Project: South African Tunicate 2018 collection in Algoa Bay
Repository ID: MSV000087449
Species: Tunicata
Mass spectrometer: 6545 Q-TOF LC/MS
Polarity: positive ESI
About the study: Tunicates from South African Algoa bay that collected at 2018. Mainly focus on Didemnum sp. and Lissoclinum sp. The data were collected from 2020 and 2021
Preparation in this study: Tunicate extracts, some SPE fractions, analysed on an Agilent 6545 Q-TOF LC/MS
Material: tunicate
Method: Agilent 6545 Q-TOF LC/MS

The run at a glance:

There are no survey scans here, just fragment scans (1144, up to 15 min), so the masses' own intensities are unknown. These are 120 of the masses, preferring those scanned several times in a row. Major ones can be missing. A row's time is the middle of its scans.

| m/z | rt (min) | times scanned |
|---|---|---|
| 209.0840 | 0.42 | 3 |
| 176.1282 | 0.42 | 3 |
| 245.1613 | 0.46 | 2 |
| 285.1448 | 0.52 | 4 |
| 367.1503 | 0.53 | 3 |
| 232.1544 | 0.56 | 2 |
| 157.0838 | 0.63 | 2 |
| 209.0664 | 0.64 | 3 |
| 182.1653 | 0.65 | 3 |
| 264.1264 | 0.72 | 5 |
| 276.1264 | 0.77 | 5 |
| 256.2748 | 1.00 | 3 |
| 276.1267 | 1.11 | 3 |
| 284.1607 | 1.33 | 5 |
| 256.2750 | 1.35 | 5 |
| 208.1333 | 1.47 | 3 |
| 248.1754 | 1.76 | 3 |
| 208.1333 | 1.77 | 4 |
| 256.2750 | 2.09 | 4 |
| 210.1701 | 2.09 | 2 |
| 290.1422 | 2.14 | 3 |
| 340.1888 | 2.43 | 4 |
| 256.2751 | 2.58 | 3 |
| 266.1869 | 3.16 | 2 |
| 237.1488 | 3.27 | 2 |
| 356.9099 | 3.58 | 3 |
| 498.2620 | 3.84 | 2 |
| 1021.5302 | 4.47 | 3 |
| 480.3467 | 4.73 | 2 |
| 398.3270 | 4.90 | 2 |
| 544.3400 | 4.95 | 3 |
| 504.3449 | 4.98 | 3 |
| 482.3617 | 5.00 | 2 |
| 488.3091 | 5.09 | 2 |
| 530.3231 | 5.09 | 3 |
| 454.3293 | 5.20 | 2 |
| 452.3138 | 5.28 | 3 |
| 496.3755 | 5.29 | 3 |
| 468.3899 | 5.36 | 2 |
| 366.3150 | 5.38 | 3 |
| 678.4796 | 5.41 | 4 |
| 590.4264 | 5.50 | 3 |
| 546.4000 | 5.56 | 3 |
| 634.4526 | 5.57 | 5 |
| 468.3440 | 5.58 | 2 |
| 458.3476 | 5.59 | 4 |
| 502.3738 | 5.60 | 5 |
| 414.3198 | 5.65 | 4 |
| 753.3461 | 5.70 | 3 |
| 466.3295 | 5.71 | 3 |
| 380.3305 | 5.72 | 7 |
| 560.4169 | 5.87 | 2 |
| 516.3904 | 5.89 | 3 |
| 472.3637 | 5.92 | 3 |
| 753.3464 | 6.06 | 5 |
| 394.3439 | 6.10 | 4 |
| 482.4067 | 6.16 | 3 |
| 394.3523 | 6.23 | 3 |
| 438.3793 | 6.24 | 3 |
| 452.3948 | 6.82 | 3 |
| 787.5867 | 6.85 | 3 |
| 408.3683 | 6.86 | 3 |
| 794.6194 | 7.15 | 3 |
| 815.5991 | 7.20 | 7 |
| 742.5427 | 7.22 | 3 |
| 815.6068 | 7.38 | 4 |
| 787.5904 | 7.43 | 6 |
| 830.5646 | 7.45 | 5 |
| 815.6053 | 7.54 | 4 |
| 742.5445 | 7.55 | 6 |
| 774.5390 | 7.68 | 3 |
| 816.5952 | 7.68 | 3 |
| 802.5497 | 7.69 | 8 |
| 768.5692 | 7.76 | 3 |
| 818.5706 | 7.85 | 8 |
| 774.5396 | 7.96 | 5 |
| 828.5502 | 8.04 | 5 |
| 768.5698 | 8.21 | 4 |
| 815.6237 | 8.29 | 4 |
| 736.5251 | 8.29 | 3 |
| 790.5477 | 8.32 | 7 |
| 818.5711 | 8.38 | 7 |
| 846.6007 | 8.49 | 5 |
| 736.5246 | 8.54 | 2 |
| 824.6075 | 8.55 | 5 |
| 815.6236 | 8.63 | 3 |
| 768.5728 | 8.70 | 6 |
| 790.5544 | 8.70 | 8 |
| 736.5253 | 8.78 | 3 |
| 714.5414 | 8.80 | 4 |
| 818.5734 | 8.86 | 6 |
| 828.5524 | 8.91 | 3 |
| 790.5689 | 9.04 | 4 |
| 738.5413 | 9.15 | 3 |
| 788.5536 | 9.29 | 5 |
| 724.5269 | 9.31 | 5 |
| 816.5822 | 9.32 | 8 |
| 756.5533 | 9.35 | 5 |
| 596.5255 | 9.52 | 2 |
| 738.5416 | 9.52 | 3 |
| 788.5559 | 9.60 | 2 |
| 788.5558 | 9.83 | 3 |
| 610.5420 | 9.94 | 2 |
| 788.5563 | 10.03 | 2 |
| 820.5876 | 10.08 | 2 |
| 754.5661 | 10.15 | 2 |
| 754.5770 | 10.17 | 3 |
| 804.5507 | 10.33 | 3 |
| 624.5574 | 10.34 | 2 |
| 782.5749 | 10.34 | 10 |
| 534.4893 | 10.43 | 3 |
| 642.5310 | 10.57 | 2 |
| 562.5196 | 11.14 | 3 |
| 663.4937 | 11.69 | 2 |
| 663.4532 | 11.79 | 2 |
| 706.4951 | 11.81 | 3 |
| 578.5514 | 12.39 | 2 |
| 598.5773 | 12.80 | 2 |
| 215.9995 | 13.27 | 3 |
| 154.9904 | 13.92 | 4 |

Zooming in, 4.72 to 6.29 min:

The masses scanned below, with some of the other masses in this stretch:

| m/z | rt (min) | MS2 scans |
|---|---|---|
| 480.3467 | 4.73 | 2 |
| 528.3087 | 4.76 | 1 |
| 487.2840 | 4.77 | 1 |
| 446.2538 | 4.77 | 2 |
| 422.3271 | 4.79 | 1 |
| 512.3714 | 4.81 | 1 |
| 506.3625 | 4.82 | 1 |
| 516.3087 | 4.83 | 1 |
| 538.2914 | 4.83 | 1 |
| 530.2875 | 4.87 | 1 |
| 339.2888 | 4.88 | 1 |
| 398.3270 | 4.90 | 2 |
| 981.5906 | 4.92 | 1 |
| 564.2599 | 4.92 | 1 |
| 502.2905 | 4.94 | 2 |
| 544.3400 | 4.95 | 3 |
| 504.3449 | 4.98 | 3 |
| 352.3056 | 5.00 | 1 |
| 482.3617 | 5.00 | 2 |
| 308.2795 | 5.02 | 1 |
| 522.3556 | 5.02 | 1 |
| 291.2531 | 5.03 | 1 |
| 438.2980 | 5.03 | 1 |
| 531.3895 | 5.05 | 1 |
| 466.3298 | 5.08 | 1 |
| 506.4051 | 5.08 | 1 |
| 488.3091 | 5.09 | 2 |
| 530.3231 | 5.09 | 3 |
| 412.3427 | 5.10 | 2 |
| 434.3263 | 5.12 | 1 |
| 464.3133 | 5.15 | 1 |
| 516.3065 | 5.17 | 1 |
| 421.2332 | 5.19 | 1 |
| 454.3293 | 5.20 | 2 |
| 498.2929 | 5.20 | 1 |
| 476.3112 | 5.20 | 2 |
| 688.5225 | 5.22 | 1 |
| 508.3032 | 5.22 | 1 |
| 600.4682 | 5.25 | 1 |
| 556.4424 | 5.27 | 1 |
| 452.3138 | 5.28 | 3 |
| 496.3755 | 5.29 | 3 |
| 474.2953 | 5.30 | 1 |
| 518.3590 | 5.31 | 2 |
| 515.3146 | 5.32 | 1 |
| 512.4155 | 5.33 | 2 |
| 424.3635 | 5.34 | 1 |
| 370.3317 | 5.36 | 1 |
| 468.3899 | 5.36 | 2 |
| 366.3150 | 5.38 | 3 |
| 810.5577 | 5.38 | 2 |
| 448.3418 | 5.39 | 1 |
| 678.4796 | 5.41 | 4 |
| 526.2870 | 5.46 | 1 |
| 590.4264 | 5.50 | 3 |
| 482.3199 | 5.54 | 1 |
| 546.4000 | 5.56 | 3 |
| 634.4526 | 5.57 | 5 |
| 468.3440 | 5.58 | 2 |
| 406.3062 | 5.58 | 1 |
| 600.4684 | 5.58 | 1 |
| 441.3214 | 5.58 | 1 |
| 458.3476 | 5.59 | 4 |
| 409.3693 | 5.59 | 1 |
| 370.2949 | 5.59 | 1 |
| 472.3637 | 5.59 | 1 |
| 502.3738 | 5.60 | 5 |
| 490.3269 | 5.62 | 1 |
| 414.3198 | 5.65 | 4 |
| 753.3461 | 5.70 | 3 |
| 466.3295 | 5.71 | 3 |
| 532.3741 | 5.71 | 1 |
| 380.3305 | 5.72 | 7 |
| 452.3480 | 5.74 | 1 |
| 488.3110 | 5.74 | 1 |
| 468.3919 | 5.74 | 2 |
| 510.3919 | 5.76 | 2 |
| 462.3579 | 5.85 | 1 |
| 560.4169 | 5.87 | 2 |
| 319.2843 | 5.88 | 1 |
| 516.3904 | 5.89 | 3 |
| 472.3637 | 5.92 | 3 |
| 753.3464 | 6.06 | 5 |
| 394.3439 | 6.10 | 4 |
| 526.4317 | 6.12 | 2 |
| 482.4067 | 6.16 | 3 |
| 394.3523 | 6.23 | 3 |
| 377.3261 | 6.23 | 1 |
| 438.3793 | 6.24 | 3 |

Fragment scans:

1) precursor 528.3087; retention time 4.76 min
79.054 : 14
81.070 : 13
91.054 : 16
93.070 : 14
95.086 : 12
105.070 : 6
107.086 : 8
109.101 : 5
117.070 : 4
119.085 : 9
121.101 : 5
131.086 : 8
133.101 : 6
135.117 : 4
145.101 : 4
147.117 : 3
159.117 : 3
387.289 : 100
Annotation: Level 3: LPE 22:5 | C27H46NO7P | [M+H]+.
Fragment ions:
  79.054 = C6H7+
  81.070 = C6H9+
  91.054 = C7H7+
  93.070 = C7H9+
  95.086 = C7H11+
  105.070 = C8H9+
  107.086 = C8H11+
  109.101 = C8H13+
  117.070 = C9H9+
  119.085 = C9H11+
  121.101 = C9H13+
  131.086 = C10H11+
  133.101 = C10H13+
  145.101 = C11H13+
  387.289 = C25H39O3+

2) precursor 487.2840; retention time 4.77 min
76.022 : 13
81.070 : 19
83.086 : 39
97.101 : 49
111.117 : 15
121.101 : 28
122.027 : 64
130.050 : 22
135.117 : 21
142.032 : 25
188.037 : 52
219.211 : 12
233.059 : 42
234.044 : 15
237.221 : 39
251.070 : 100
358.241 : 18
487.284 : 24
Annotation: Precursor loses C5H7NO3 to 358.241. Candidate ion formulas, none certain: C24H43N2O6S+, score 0.61. Assuming C24H43N2O6S+: assigned product ions: 358.241 C19H36NO3S+, 237.221 C16H29O+, 234.044 C8H12NO5S+, 219.211 C16H27+, 188.037 C7H10NO3S+, 142.032 C6H8NOS+, 135.117 C10H15+, 130.050 C5H8NO3+, 122.027 C3H8NO2S+, 121.101 C9H13+, 111.117 C8H15+, 97.101 C7H13+, 83.086 C6H11+, 81.070 C6H9+, 76.022 C2H6NS+. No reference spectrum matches.

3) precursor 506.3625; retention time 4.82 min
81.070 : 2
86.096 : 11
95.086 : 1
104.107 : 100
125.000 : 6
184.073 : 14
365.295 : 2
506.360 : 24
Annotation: Probably LPC O-18:2, C26H52NO6P, as [M+H]+.
Fragment ions:
  86.096 = C5H12N+
  104.107 = C5H14NO+
  125.000 = C2H6O4P+
  184.073 = C5H15NO4P+
  506.360 = C26H53NO6P+ (precursor)

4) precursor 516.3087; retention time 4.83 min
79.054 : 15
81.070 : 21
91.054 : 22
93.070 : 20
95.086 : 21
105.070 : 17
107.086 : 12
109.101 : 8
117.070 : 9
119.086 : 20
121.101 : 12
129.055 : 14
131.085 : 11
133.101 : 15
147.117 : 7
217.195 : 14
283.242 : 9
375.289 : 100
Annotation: Lipid: LPE 21:4 (C26H46NO7P, [M+H]+).
Fragment ions:
  79.054 = C6H7+
  81.070 = C6H9+
  91.054 = C7H7+
  93.070 = C7H9+
  95.086 = C7H11+
  105.070 = C8H9+
  107.086 = C8H11+
  109.101 = C8H13+
  117.070 = C9H9+
  119.086 = C9H11+
  121.101 = C9H13+
  129.055 = C6H9O3+
  131.085 = C10H11+
  133.101 = C10H13+
  147.117 = C11H15+
  217.195 = C16H25+
  283.242 = C21H31+
  375.289 = C24H39O3+

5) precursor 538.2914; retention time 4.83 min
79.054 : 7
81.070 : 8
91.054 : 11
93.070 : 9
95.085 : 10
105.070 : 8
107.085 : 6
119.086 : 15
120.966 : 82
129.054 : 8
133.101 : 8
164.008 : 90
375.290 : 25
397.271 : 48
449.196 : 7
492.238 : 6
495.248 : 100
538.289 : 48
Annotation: Appears at about the same time as scan 4, and the two masses fit one molecule, C26H46NO7P, as [M+H]+ there and [M+Na]+ here. Tentatively the lipid LPE 21:4 (C26H46NO7P, [M+Na]+).
Fragment ions:
  79.054 = C6H7+
  81.070 = C6H9+
  91.054 = C7H7+
  93.070 = C7H9+
  95.085 = C7H11+
  105.070 = C8H9+
  107.085 = C8H11+
  119.086 = C9H11+
  129.054 = C6H9O3+
  133.101 = C10H13+
  164.008 = C2H8NNaO4P+
  375.290 = C24H39O3+
  397.271 = C24H38NaO3+
  495.248 = C24H41NaO7P+
  538.289 = C26H46NNaO7P+ (precursor)

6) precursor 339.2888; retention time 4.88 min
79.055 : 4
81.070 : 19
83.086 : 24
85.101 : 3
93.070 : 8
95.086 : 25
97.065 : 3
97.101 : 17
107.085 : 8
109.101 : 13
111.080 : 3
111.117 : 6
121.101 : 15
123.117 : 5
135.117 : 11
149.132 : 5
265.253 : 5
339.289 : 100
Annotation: The ion is C21H39O3+. Class: Glycerolipids.
Fragment ions:
  79.055 = C6H7+
  81.070 = C6H9+
  83.086 = C6H11+
  85.101 = C6H13+
  93.070 = C7H9+
  95.086 = C7H11+
  97.065 = C6H9O+
  97.101 = C7H13+
  107.085 = C8H11+
  109.101 = C8H13+
  111.080 = C7H11O+
  111.117 = C8H15+
  121.101 = C9H13+
  123.117 = C9H15+
  135.117 = C10H15+
  149.132 = C11H17+
  265.253 = C18H33O+
  339.289 = C21H39O3+ (precursor)

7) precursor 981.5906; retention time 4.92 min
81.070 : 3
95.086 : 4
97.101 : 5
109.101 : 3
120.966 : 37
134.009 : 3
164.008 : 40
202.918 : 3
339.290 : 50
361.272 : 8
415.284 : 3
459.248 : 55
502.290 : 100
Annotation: [2M+Na]+ of C23H46NO7P; a weak lead is CCCCCCCCC=CCCCCCCCC(=O)OCC(CO)OP(=O)(O)OCCN or something close to it. Class: Glycerophospholipids. Another ion of the same compound would help confirm this.
Fragment ions:
  97.101 = C7H13+
  164.008 = C2H8NNaO4P+

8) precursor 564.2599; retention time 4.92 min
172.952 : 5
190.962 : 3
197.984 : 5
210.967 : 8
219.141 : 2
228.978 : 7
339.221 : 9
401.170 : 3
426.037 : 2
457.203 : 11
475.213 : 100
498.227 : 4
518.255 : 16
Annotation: Precursor loses CH2O2 to 518.255. Candidate ion formulas, none certain: C27H43NNaO8S+, score 0.08. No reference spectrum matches.

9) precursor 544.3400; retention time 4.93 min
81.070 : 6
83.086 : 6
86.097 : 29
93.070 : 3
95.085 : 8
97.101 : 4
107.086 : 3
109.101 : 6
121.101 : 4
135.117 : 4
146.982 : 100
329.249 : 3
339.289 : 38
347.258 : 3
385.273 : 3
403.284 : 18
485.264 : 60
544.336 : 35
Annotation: Probably LPC 18:1, C26H52NO7P, as [M+Na]+.
Fragment ions:
  81.070 = C6H9+
  83.086 = C6H11+
  86.097 = C5H12N+
  95.085 = C7H11+
  97.101 = C7H13+
  109.101 = C8H13+
  121.101 = C9H13+
  135.117 = C10H15+
  146.982 = C2H5NaO4P+
  339.289 = C21H39O3+
  485.264 = C23H43NaO7P+
  544.336 = C26H52NNaO7P+ (precursor)

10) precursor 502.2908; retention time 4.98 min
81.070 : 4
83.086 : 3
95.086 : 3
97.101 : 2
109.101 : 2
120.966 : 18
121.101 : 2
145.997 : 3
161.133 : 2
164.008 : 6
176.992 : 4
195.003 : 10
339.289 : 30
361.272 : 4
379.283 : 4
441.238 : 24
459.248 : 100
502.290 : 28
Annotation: Elutes with scan 7, and the two masses fit one molecule, C23H46NO7P, as [2M+Na]+ there and [M+Na]+ here. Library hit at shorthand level: LPE 18:1 | C23H46NO7P | [M+Na]+.
Fragment ions:
  145.997 = C2H6NNaO3P+
  164.008 = C2H8NNaO4P+
  176.992 = C3H7NaO5P+
  195.003 = C3H9NaO6P+
  339.289 = C21H39O3+
  361.272 = C21H38NaO3+
  379.283 = C21H40NaO4+
  441.238 = C21H39NaO6P+
  459.248 = C21H41NaO7P+
  502.290 = C23H46NNaO7P+ (precursor)

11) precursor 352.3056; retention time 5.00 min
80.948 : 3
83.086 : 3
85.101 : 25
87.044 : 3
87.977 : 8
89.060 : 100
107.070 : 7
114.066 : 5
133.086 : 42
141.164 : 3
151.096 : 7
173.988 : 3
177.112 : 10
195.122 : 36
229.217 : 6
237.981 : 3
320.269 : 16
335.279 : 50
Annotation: C18H42NO5+; most likely C18H38O5 as [M+NH4]+. No structure assigned.
Candidates for C18H38O5 [M+NH4]+, with the chance of each:
  2-[2-[2-(2-decoxyethoxy)ethoxy]ethoxy]ethanol, CCCCCCCCCCOCCOCCOCCOCCO, p=0.37
  2-[2-[2-[2-(8-methylnonoxy)ethoxy]ethoxy]ethoxy]ethanol, CC(C)CCCCCCCOCCOCCOCCOCCO, p=0.05
  something else, p=0.58
Fragment ions:
  85.101 = C6H13+
  107.070 = C4H11O3+
  151.096 = C6H15O4+
  195.122 = C8H19O5+
  335.279 = C18H39O5+

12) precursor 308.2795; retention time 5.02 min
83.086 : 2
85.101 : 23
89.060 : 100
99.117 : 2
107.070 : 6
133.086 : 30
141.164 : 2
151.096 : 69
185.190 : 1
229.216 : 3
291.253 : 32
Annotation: [M+NH4]+ of C16H34O4; a weak lead is 2-[2-(2-decoxyethoxy)ethoxy]ethanol, CCCCCCCCCCOCCOCCOCCO or something close to it. Class: Organooxygen compounds.
Fragment ions:
  85.101 = C6H13+
  107.070 = C4H11O3+
  151.096 = C6H15O4+
  291.253 = C16H35O4+

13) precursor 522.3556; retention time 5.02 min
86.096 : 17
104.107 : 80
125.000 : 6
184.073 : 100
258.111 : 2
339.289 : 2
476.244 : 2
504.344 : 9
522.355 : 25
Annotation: Comes out with scan 9, and the two masses fit one molecule, C26H52NO7P, as [M+Na]+ there and [M+H]+ here. LPC 18:1, C26H52NO7P, [M+H]+; lysophosphatidylcholine by its class-specific fragments.
Fragment ions:
  86.096 = C5H12N+
  104.107 = C5H14NO+
  125.000 = C2H6O4P+
  184.073 = C5H15NO4P+
  504.344 = C26H51NO6P+
  522.355 = C26H53NO7P+ (precursor)

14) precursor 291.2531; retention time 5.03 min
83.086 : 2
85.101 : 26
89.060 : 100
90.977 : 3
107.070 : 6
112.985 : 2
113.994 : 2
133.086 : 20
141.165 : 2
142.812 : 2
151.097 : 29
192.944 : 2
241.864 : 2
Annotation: Elutes with scan 12, and the two masses fit one molecule, C16H34O4, as [M+NH4]+ there and [M+H]+ here. So this ion is probably C16H35O4+.
Fragment ions:
  85.101 = C6H13+
  107.070 = C4H11O3+
  151.097 = C6H15O4+

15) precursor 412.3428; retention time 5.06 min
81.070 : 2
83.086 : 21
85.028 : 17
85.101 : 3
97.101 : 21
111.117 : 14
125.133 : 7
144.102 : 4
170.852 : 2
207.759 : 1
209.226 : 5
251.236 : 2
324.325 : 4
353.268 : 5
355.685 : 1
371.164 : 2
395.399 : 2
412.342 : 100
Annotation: Fragments are those of a acylcarnitine. Mass fits CAR 17:1, C24H45NO4, as [M+H]+. The chain is known only by its carbons and double bonds.
Fragment ions:
  81.070 = C6H9+
  83.086 = C6H11+
  85.028 = C4H5O2+
  85.101 = C6H13+
  97.101 = C7H13+
  111.117 = C8H15+
  125.133 = C9H17+
  144.102 = C7H14NO2+
  209.226 = C15H29+
  251.236 = C17H31O+
  324.325 = C21H42NO+
  353.268 = C21H37O4+
  412.342 = C24H46NO4+ (precursor)

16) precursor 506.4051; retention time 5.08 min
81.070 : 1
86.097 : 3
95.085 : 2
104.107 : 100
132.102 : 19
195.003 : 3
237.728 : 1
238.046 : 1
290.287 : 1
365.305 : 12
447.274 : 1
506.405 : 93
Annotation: Low-mass fragments fit 104.107 C5H14NO+. Candidate ion formulas, none certain: C27H56NO7+, score 0.61. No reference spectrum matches.

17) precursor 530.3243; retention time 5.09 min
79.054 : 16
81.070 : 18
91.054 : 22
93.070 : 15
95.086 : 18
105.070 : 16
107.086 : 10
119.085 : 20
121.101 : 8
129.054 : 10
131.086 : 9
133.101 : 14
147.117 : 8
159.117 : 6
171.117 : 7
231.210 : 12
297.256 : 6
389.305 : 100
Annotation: lysophosphatidylethanolamine; LPE 22:4; C27H48NO7P; [M+H]+. The chain is known only by its carbons and double bonds.
Fragment ions:
  79.054 = C6H7+
  81.070 = C6H9+
  91.054 = C7H7+
  93.070 = C7H9+
  95.086 = C7H11+
  105.070 = C8H9+
  107.086 = C8H11+
  119.085 = C9H11+
  121.101 = C9H13+
  129.054 = C6H9O3+
  131.086 = C10H11+
  133.101 = C10H13+
  147.117 = C11H15+
  159.117 = C12H15+
  171.117 = C13H15+
  231.210 = C17H27+
  297.256 = C22H33+
  389.305 = C25H41O3+

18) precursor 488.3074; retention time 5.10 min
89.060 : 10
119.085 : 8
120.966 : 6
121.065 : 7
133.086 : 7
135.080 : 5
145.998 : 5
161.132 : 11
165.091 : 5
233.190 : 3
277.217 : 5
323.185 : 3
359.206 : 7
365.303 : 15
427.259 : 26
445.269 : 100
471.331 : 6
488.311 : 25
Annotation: C23H48NNaO6P+; most likely C23H48NO6P as [M+Na]+. No structure assigned.
Fragment ions:
  119.085 = C9H11+
  121.065 = C8H9O+
  135.080 = C9H11O+
  145.998 = C2H6NNaO3P+
  161.132 = C12H17+
  165.091 = C10H13O2+
  365.303 = C21H42NaO3+
  427.259 = C21H41NaO5P+
  445.269 = C21H43NaO6P+
  488.311 = C23H48NNaO6P+ (precursor)

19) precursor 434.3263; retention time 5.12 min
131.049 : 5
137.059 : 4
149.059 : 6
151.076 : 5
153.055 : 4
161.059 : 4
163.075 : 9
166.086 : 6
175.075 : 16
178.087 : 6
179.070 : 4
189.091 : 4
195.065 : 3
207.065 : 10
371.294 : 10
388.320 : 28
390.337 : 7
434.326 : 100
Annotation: Comes out with scan 15, and together they fit one molecule, C24H45NO4, as [M+H]+ there and [M+Na]+ here. Going by this scan only: The ion is C26H44NO4+.
Fragment ions:
  131.049 = C9H7O+
  137.059 = C8H9O2+
  149.059 = C9H9O2+
  151.076 = C9H11O2+
  153.055 = C8H9O3+
  161.059 = C10H9O2+
  163.075 = C10H11O2+
  166.086 = C9H12NO2+
  175.075 = C11H11O2+
  178.087 = C10H12NO2+
  179.070 = C10H11O3+
  189.091 = C12H13O2+
  195.065 = C10H11O4+
  207.065 = C11H11O4+
  371.294 = C25H39O2+
  388.320 = C25H42NO2+
  390.337 = C25H44NO2+
  434.326 = C26H44NO4+ (precursor)

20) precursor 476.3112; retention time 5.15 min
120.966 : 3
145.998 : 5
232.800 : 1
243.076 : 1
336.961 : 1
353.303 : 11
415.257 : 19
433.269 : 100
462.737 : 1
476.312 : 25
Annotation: Tentatively the lipid LPE O-17:0 (C22H48NO6P, [M+Na]+).
Fragment ions:
  145.998 = C2H6NNaO3P+
  353.303 = C20H42NaO3+
  415.257 = C20H41NaO5P+
  433.269 = C20H43NaO6P+
  476.312 = C22H48NNaO6P+ (precursor)

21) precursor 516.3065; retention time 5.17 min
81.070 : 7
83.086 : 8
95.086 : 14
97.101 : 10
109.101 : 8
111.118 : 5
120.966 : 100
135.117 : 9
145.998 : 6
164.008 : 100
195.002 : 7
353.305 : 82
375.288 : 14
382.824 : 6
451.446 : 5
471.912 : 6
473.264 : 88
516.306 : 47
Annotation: C24H48NNaO7P+; most likely C24H48NO7P as [M+Na]+. No structure assigned.
Fragment ions:
  81.070 = C6H9+
  83.086 = C6H11+
  95.086 = C7H11+
  97.101 = C7H13+
  109.101 = C8H13+
  111.118 = C8H15+
  135.117 = C10H15+
  145.998 = C2H6NNaO3P+
  164.008 = C2H8NNaO4P+
  195.002 = C3H9NaO6P+
  375.288 = C22H40NaO3+
  473.264 = C22H43NaO7P+
  516.306 = C24H48NNaO7P+ (precursor)

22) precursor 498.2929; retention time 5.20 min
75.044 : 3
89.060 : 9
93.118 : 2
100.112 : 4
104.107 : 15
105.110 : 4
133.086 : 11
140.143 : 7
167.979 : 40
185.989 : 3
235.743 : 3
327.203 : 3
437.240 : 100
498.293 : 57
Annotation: Elutes with scan 20, and together they fit one molecule, C22H48NO6P, as [M+Na]+ there and [M+2Na-H]+ here. Going by this scan only: Ion formula probably C23H40N5O7+. The call may need more than this one scan.
Fragment ions:
  89.060 = C4H9O2+
  104.107 = C5H14NO+
  133.086 = C6H13O3+
  140.143 = C9H18N+
  437.240 = C21H33N4O6+
  498.293 = C23H40N5O7+ (precursor)

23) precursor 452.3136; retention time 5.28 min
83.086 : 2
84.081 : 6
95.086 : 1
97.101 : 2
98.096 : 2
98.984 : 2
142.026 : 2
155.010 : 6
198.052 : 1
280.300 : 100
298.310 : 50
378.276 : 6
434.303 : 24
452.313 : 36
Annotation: Lipid LPE O-17:1 (C22H46NO6P, [M+H]+); chains and positions are not fixed. A better scan would help confirm this.
Fragment ions:
  84.081 = C5H10N+
  155.010 = C3H8O5P+
  280.300 = C19H38N+
  298.310 = C19H40NO+
  378.276 = C19H41NO4P+
  434.303 = C22H45NO5P+
  452.313 = C22H47NO6P+ (precursor)

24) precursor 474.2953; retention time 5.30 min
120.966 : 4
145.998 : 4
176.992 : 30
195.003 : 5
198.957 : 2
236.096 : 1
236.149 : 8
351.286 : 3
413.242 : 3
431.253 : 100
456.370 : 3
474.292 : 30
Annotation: Comes out with scan 23, and the two masses fit one molecule, C22H46NO6P, as [M+H]+ there and [M+Na]+ here. Tentatively the lipid LPE O-17:1 (C22H46NO6P, [M+Na]+).
Fragment ions:
  176.992 = C3H7NaO5P+
  195.003 = C3H9NaO6P+
  431.253 = C20H41NaO6P+
  474.292 = C22H46NNaO6P+ (precursor)

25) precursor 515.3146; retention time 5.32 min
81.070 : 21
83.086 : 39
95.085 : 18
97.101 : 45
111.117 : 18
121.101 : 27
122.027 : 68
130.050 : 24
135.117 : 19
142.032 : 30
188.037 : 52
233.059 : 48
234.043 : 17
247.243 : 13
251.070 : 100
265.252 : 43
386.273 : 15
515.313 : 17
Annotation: Ion formula probably C26H47N2O6S+.
Fragment ions:
  81.070 = C6H9+
  83.086 = C6H11+
  95.085 = C7H11+
  97.101 = C7H13+
  111.117 = C8H15+
  121.101 = C9H13+
  122.027 = C3H8NO2S+
  130.050 = C5H8NO3+
  135.117 = C10H15+
  142.032 = C6H8NOS+
  188.037 = C7H10NO3S+
  234.043 = C8H12NO5S+
  247.243 = C18H31+
  265.252 = C18H33O+
  386.273 = C21H40NO3S+
  515.313 = C26H47N2O6S+ (precursor)

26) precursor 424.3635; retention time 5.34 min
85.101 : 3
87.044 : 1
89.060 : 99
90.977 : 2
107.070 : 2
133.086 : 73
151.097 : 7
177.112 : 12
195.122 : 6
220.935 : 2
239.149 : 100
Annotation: [M+NH4]+ of C22H46O6; probably Laureth-5, CCCCCCCCCCCCOCCOCCOCCOCCOCCO or a near isomer.
Candidates for C22H46O6 [M+NH4]+, with the chance of each:
  Laureth-5, CCCCCCCCCCCCOCCOCCOCCOCCOCCO, p=0.49
  CCCCCCCCCCC(C)OCCOCCOCCOCCOCCO, p=0.17
  CCCCCCCCCC(CC)OCCOCCOCCOCCOCCO, p=0.09
  CCCCCCCC(CCCC)OCCOCCOCCOCCOCCO, p=0.04
  something else, p=0.21
Fragment ions:
  151.097 = C6H15O4+
  195.122 = C8H19O5+
  239.149 = C10H23O6+

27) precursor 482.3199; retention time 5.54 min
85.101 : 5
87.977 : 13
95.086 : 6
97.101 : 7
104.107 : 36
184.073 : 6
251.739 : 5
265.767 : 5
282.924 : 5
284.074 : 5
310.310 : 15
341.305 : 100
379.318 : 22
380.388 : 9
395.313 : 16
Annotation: Low-mass fragments fit 104.107 C5H14NO+, 97.101 C7H13+, 95.086 C7H11+, 85.101 C6H13+. No formula scored well. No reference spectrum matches.

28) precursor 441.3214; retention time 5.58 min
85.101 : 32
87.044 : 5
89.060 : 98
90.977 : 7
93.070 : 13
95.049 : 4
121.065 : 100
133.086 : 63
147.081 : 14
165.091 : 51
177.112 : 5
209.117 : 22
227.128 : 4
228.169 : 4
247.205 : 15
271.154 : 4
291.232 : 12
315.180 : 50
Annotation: C25H45O6+; most likely C25H44O6 as [M+H]+. No structure assigned.
Candidates for C25H44O6 [M+H]+, with the chance of each:
  CCCCCCC(C)(C)c1ccc(OCCOCCOCCOCCOCCO)cc1, p=0.23
  CCCCCCCCCc1ccc(OCCOCCOCCOCCOCCO)cc1, p=0.22
  something else, p=0.55
Fragment ions:
  85.101 = C6H13+
  87.044 = C4H7O2+
  93.070 = C7H9+
  95.049 = C6H7O+
  121.065 = C8H9O+
  147.081 = C10H11O+
  165.091 = C10H13O2+
  209.117 = C12H17O3+
  227.128 = C12H19O4+
  247.205 = C17H27O+
  271.154 = C14H23O5+
  291.232 = C19H31O2+
  315.180 = C16H27O6+

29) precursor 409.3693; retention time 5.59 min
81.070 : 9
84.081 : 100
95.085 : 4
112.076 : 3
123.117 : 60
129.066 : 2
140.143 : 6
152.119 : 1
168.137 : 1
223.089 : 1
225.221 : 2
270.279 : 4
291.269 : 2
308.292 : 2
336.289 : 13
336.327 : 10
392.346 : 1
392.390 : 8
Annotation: Low-mass fragments fit 140.143 C9H18N+, 123.117 C9H15+, 84.081 C5H10N+, 81.070 C6H9+. No formula scored well. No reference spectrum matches.

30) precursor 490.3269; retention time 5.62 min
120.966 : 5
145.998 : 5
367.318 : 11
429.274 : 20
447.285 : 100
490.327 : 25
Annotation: Probably LPE O-18:0, C23H50NO6P, as [M+Na]+.
Fragment ions:
  145.998 = C2H6NNaO3P+
  367.318 = C21H44NaO3+
  429.274 = C21H43NaO5P+
  447.285 = C21H45NaO6P+
  490.327 = C23H50NNaO6P+ (precursor)

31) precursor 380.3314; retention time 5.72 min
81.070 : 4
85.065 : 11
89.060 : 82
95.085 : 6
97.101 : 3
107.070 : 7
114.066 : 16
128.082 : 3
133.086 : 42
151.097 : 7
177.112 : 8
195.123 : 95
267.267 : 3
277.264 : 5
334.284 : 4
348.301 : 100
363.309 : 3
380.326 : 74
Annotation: Low-mass fragments fit 107.070 C4H11O3+, 95.085 C7H11+, 89.060 C4H9O2+. No formula scored well. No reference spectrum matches.

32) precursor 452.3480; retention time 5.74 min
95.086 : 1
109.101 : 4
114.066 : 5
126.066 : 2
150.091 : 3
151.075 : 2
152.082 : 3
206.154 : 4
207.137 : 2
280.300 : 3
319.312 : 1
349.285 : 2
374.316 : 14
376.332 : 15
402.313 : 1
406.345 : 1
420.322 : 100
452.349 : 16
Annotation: Precursor loses CH4O to 420.322. Candidate ion formulas, none certain: C25H46N3O4+, score 0.89. If right, neutral C25H45N3O4, [M+H]+. Assuming C25H46N3O4+: assigned product ions: 420.322 C24H42N3O3+, 376.332 C23H42N3O+, 374.316 C23H40N3O+, 206.154 C13H20NO+, 114.066 C4H8N3O+, 109.101 C8H13+. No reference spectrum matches.

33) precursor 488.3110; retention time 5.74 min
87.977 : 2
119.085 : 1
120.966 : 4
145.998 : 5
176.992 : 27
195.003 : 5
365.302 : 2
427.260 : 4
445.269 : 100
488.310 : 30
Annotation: Probably LPE O-18:1, C23H48NO6P, as [M+Na]+.
Fragment ions:
  145.998 = C2H6NNaO3P+
  176.992 = C3H7NaO5P+
  195.003 = C3H9NaO6P+
  445.269 = C21H43NaO6P+
  488.310 = C23H48NNaO6P+ (precursor)

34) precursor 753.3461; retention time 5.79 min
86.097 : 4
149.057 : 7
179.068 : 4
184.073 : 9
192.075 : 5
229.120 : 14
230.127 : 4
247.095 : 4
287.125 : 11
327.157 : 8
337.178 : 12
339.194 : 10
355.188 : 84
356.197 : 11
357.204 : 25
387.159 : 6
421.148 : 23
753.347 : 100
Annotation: Low-mass fragments fit 86.097 C5H12N+. Candidate ion formulas, none certain: C39H54NaO13+, score 0.11. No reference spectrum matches.

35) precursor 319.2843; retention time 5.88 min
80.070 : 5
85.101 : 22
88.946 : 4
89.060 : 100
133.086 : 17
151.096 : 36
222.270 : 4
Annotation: [M+H]+ of C18H38O4; probably Triethylene Glycol Monododecyl Ether, CCCCCCCCCCCCOCCOCCOCCO or a near isomer. Class: Organooxygen compounds.
Fragment ions:
  85.101 = C6H13+
  151.096 = C6H15O4+

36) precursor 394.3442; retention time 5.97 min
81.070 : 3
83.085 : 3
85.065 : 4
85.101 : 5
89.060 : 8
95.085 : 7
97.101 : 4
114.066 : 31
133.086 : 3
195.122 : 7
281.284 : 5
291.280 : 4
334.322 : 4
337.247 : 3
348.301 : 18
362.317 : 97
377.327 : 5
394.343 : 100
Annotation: Precursor loses CH4O to 362.317, C2H6O to 348.301. Low-mass fragments fit 95.085 C7H11+, 89.060 C4H9O2+, 85.101 C6H13+. No formula scored well. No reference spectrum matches.

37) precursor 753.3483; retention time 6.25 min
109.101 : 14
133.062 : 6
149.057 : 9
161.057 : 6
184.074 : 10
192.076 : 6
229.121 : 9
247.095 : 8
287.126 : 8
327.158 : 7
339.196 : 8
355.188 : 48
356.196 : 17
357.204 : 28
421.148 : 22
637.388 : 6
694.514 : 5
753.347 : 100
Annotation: Low-mass fragments fit 109.101 C8H13+. No formula scored well. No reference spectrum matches.

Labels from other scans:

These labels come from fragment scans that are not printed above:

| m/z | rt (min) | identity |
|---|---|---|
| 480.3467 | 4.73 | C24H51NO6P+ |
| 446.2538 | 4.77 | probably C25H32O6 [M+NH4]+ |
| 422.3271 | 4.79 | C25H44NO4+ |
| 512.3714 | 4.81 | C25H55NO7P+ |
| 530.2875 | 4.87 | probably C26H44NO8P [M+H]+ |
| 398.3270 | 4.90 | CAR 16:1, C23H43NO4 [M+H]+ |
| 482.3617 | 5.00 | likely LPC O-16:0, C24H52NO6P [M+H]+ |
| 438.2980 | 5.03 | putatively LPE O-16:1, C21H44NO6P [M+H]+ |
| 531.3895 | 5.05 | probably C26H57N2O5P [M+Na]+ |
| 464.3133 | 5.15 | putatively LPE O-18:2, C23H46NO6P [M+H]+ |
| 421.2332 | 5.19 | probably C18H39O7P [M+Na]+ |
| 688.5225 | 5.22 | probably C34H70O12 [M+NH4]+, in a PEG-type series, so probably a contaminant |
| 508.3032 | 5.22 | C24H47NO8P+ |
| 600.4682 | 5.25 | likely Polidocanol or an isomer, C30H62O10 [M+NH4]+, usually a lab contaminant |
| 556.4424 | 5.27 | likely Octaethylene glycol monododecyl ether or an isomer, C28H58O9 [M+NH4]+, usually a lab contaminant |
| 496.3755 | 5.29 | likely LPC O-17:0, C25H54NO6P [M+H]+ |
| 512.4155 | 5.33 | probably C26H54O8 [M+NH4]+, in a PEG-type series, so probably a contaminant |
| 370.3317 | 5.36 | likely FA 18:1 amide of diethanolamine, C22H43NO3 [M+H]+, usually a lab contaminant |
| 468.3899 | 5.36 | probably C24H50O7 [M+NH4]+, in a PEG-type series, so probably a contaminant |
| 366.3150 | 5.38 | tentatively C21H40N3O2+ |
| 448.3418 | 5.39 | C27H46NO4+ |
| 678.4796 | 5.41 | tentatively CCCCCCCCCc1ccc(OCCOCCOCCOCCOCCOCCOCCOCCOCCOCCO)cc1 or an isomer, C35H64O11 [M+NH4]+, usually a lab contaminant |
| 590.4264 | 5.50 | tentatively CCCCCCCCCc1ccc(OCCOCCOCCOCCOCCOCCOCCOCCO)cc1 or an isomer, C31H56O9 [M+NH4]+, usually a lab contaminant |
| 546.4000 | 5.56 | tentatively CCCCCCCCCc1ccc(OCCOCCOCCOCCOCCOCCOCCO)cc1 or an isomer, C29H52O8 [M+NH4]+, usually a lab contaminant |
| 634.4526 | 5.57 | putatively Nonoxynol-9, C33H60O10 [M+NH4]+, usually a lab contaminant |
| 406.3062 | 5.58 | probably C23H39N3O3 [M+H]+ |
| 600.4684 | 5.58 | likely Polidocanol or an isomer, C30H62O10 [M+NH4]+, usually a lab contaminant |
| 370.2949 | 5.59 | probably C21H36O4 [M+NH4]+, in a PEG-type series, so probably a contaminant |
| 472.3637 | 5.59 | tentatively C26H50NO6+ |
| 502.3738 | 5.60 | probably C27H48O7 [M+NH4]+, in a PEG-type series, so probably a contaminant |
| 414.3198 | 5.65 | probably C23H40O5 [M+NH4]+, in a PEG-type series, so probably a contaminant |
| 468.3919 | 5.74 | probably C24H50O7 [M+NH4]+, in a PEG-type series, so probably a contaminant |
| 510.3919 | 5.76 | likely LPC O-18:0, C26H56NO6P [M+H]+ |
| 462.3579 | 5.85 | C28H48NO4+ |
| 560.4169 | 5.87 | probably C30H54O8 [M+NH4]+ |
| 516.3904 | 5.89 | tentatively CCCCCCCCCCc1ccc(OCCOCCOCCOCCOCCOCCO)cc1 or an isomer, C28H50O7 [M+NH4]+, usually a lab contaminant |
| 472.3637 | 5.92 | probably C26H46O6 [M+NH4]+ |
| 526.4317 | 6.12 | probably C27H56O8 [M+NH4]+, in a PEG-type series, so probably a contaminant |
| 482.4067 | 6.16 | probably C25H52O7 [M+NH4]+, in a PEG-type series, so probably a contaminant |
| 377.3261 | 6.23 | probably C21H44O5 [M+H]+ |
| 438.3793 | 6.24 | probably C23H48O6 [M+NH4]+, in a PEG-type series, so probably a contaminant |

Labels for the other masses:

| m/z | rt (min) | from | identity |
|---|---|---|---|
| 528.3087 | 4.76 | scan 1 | LPE 22:5, C27H46NO7P [M+H]+ |
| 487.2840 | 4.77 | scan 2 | unknown |
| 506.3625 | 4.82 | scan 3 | likely LPC O-18:2, C26H52NO6P [M+H]+ |
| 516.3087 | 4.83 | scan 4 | LPE 21:4, C26H46NO7P [M+H]+ |
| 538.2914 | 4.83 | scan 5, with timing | probably [M+Na]+ of the molecule that gives 516.3087 (LPE 21:4) |
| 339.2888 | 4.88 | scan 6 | C21H39O3+ |
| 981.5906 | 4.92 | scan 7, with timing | tentatively CCCCCCCCC=CCCCCCCCC(=O)OCC(CO)OP(=O)(O)OCCN or an isomer, C23H46NO7P [2M+Na]+, though it may just be [2M+Na]+ of the molecule that gives 502.2905 (putatively LPE 18:1) |
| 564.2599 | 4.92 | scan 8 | unknown |
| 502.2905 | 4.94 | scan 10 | putatively LPE 18:1, C23H46NO7P [M+Na]+ |
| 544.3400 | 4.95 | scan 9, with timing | probably [M+Na]+ of the molecule that gives 522.3556 (LPC 18:1) |
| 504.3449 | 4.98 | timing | probably [M+H-H2O]+ of the molecule that gives 522.3556 (LPC 18:1) |
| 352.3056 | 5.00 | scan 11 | probably C18H38O5 [M+NH4]+ |
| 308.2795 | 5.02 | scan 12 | tentatively 2-[2-(2-decoxyethoxy)ethoxy]ethanol or an isomer, C16H34O4 [M+NH4]+, usually a lab contaminant |
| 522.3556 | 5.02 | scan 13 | LPC 18:1, C26H52NO7P [M+H]+ |
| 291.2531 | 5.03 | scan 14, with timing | probably [M+H]+ of the molecule that gives 308.2795 (tentatively 2-[2-(2-decoxyethoxy)ethoxy]ethanol or an isomer), usually a lab contaminant |
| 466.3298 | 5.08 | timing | probably [M+H]+ of the molecule that gives 488.3091 (C23H48NO6P) |
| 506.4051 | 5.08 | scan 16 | unknown |
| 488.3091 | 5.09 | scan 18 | probably C23H48NO6P [M+Na]+ |
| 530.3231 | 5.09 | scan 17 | LPE 22:4, C27H48NO7P [M+H]+ |
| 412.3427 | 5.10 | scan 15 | CAR 17:1, C24H45NO4 [M+H]+ |
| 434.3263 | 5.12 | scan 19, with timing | C26H44NO4+, though it may just be [M+Na]+ of the molecule that gives 412.3427 (CAR 17:1) |
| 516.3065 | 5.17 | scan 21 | probably C24H48NO7P [M+Na]+ |
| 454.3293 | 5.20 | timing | probably [M+H]+ of the molecule that gives 476.3112 (tentatively LPE O-17:0) |
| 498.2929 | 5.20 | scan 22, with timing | tentatively C23H40N5O7+, though it may just be [M+2Na-H]+ of the molecule that gives 476.3112 (tentatively LPE O-17:0) |
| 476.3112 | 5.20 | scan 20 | tentatively LPE O-17:0, C22H48NO6P [M+Na]+ |
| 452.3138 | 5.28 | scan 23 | likely LPE O-17:1, C22H46NO6P [M+H]+ |
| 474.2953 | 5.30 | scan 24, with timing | probably [M+Na]+ of the molecule that gives 452.3138 (likely LPE O-17:1) |
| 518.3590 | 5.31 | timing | probably [M+Na]+ of the molecule that gives 496.3755 (likely LPC O-17:0) |
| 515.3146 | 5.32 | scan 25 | tentatively C26H47N2O6S+ |
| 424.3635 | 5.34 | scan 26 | likely Laureth-5 or an isomer, C22H46O6 [M+NH4]+, usually a lab contaminant |
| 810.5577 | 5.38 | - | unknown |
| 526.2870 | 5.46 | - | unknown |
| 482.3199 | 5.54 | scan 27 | unknown |
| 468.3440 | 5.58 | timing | probably [M+H]+ of the molecule that gives 490.3269 (likely LPE O-18:0) |
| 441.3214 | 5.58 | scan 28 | probably C25H44O6 [M+H]+ |
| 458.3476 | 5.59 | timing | probably [M+NH4]+ of the molecule that gives 441.3214 (C25H44O6) |
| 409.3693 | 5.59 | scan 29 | unknown |
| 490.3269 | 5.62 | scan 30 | likely LPE O-18:0, C23H50NO6P [M+Na]+ |
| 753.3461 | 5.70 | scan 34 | unknown |
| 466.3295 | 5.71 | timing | probably [M+H]+ of the molecule that gives 488.3110 (likely LPE O-18:1) |
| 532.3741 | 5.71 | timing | probably [M+Na]+ of the molecule that gives 510.3919 (likely LPC O-18:0) |
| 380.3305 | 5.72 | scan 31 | unknown |
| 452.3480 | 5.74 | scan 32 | unknown |
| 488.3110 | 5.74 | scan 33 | likely LPE O-18:1, C23H48NO6P [M+Na]+ |
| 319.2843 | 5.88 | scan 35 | likely Triethylene Glycol Monododecyl Ether or an isomer, C18H38O4 [M+H]+, usually a lab contaminant |
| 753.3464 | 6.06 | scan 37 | unknown |
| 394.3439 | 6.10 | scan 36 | unknown |
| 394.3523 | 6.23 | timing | probably [M+NH4]+ of the molecule that gives 377.3261 (C21H44O5) |

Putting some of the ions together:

- At 4.83 min, 2 masses probably come from one molecule, LPE 21:4 (C26H46NO7P): 516.3087 [M+H]+ and 538.2914 [M+Na]+.
- At 5.02 min, 2 masses probably come from one molecule, tentatively 2-[2-(2-decoxyethoxy)ethoxy]ethanol or an isomer (C16H34O4), usually a lab contaminant: 308.2795 [M+NH4]+ and 291.2531 [M+H]+.
- At 5.02 min, 3 masses probably come from one molecule, LPC 18:1 (C26H52NO7P): 522.3556 [M+H]+, 544.3400 [M+Na]+ and 504.3449 [M+H-H2O]+.
- At 5.09 min, 2 masses probably come from one molecule, C23H48NO6P: 488.3091 [M+Na]+ and 466.3298 [M+H]+.
- At 5.20 min, 2 masses probably come from one molecule, tentatively LPE O-17:0 (C22H48NO6P): 476.3112 [M+Na]+ and 454.3293 [M+H]+.
- At 5.28 min, 2 masses probably come from one molecule, likely LPE O-17:1 (C22H46NO6P): 452.3138 [M+H]+ and 474.2953 [M+Na]+.
- At 5.29 min, 2 masses probably come from one molecule, likely LPC O-17:0 (C25H54NO6P): 496.3755 [M+H]+ and 518.3590 [M+Na]+.
- At 5.58 min, 2 masses probably come from one molecule, C25H44O6: 441.3214 [M+H]+ and 458.3476 [M+NH4]+.
- At 5.62 min, 2 masses probably come from one molecule, likely LPE O-18:0 (C23H50NO6P): 490.3269 [M+Na]+ and 468.3440 [M+H]+.
- At 5.74 min, 2 masses probably come from one molecule, likely LPE O-18:1 (C23H48NO6P): 488.3110 [M+Na]+ and 466.3295 [M+H]+.
- At 5.76 min, 2 masses probably come from one molecule, likely LPC O-18:0 (C26H56NO6P): 510.3919 [M+H]+ and 532.3741 [M+Na]+.
- At 6.23 min, 2 masses probably come from one molecule, C21H44O5: 377.3261 [M+H]+ and 394.3523 [M+NH4]+.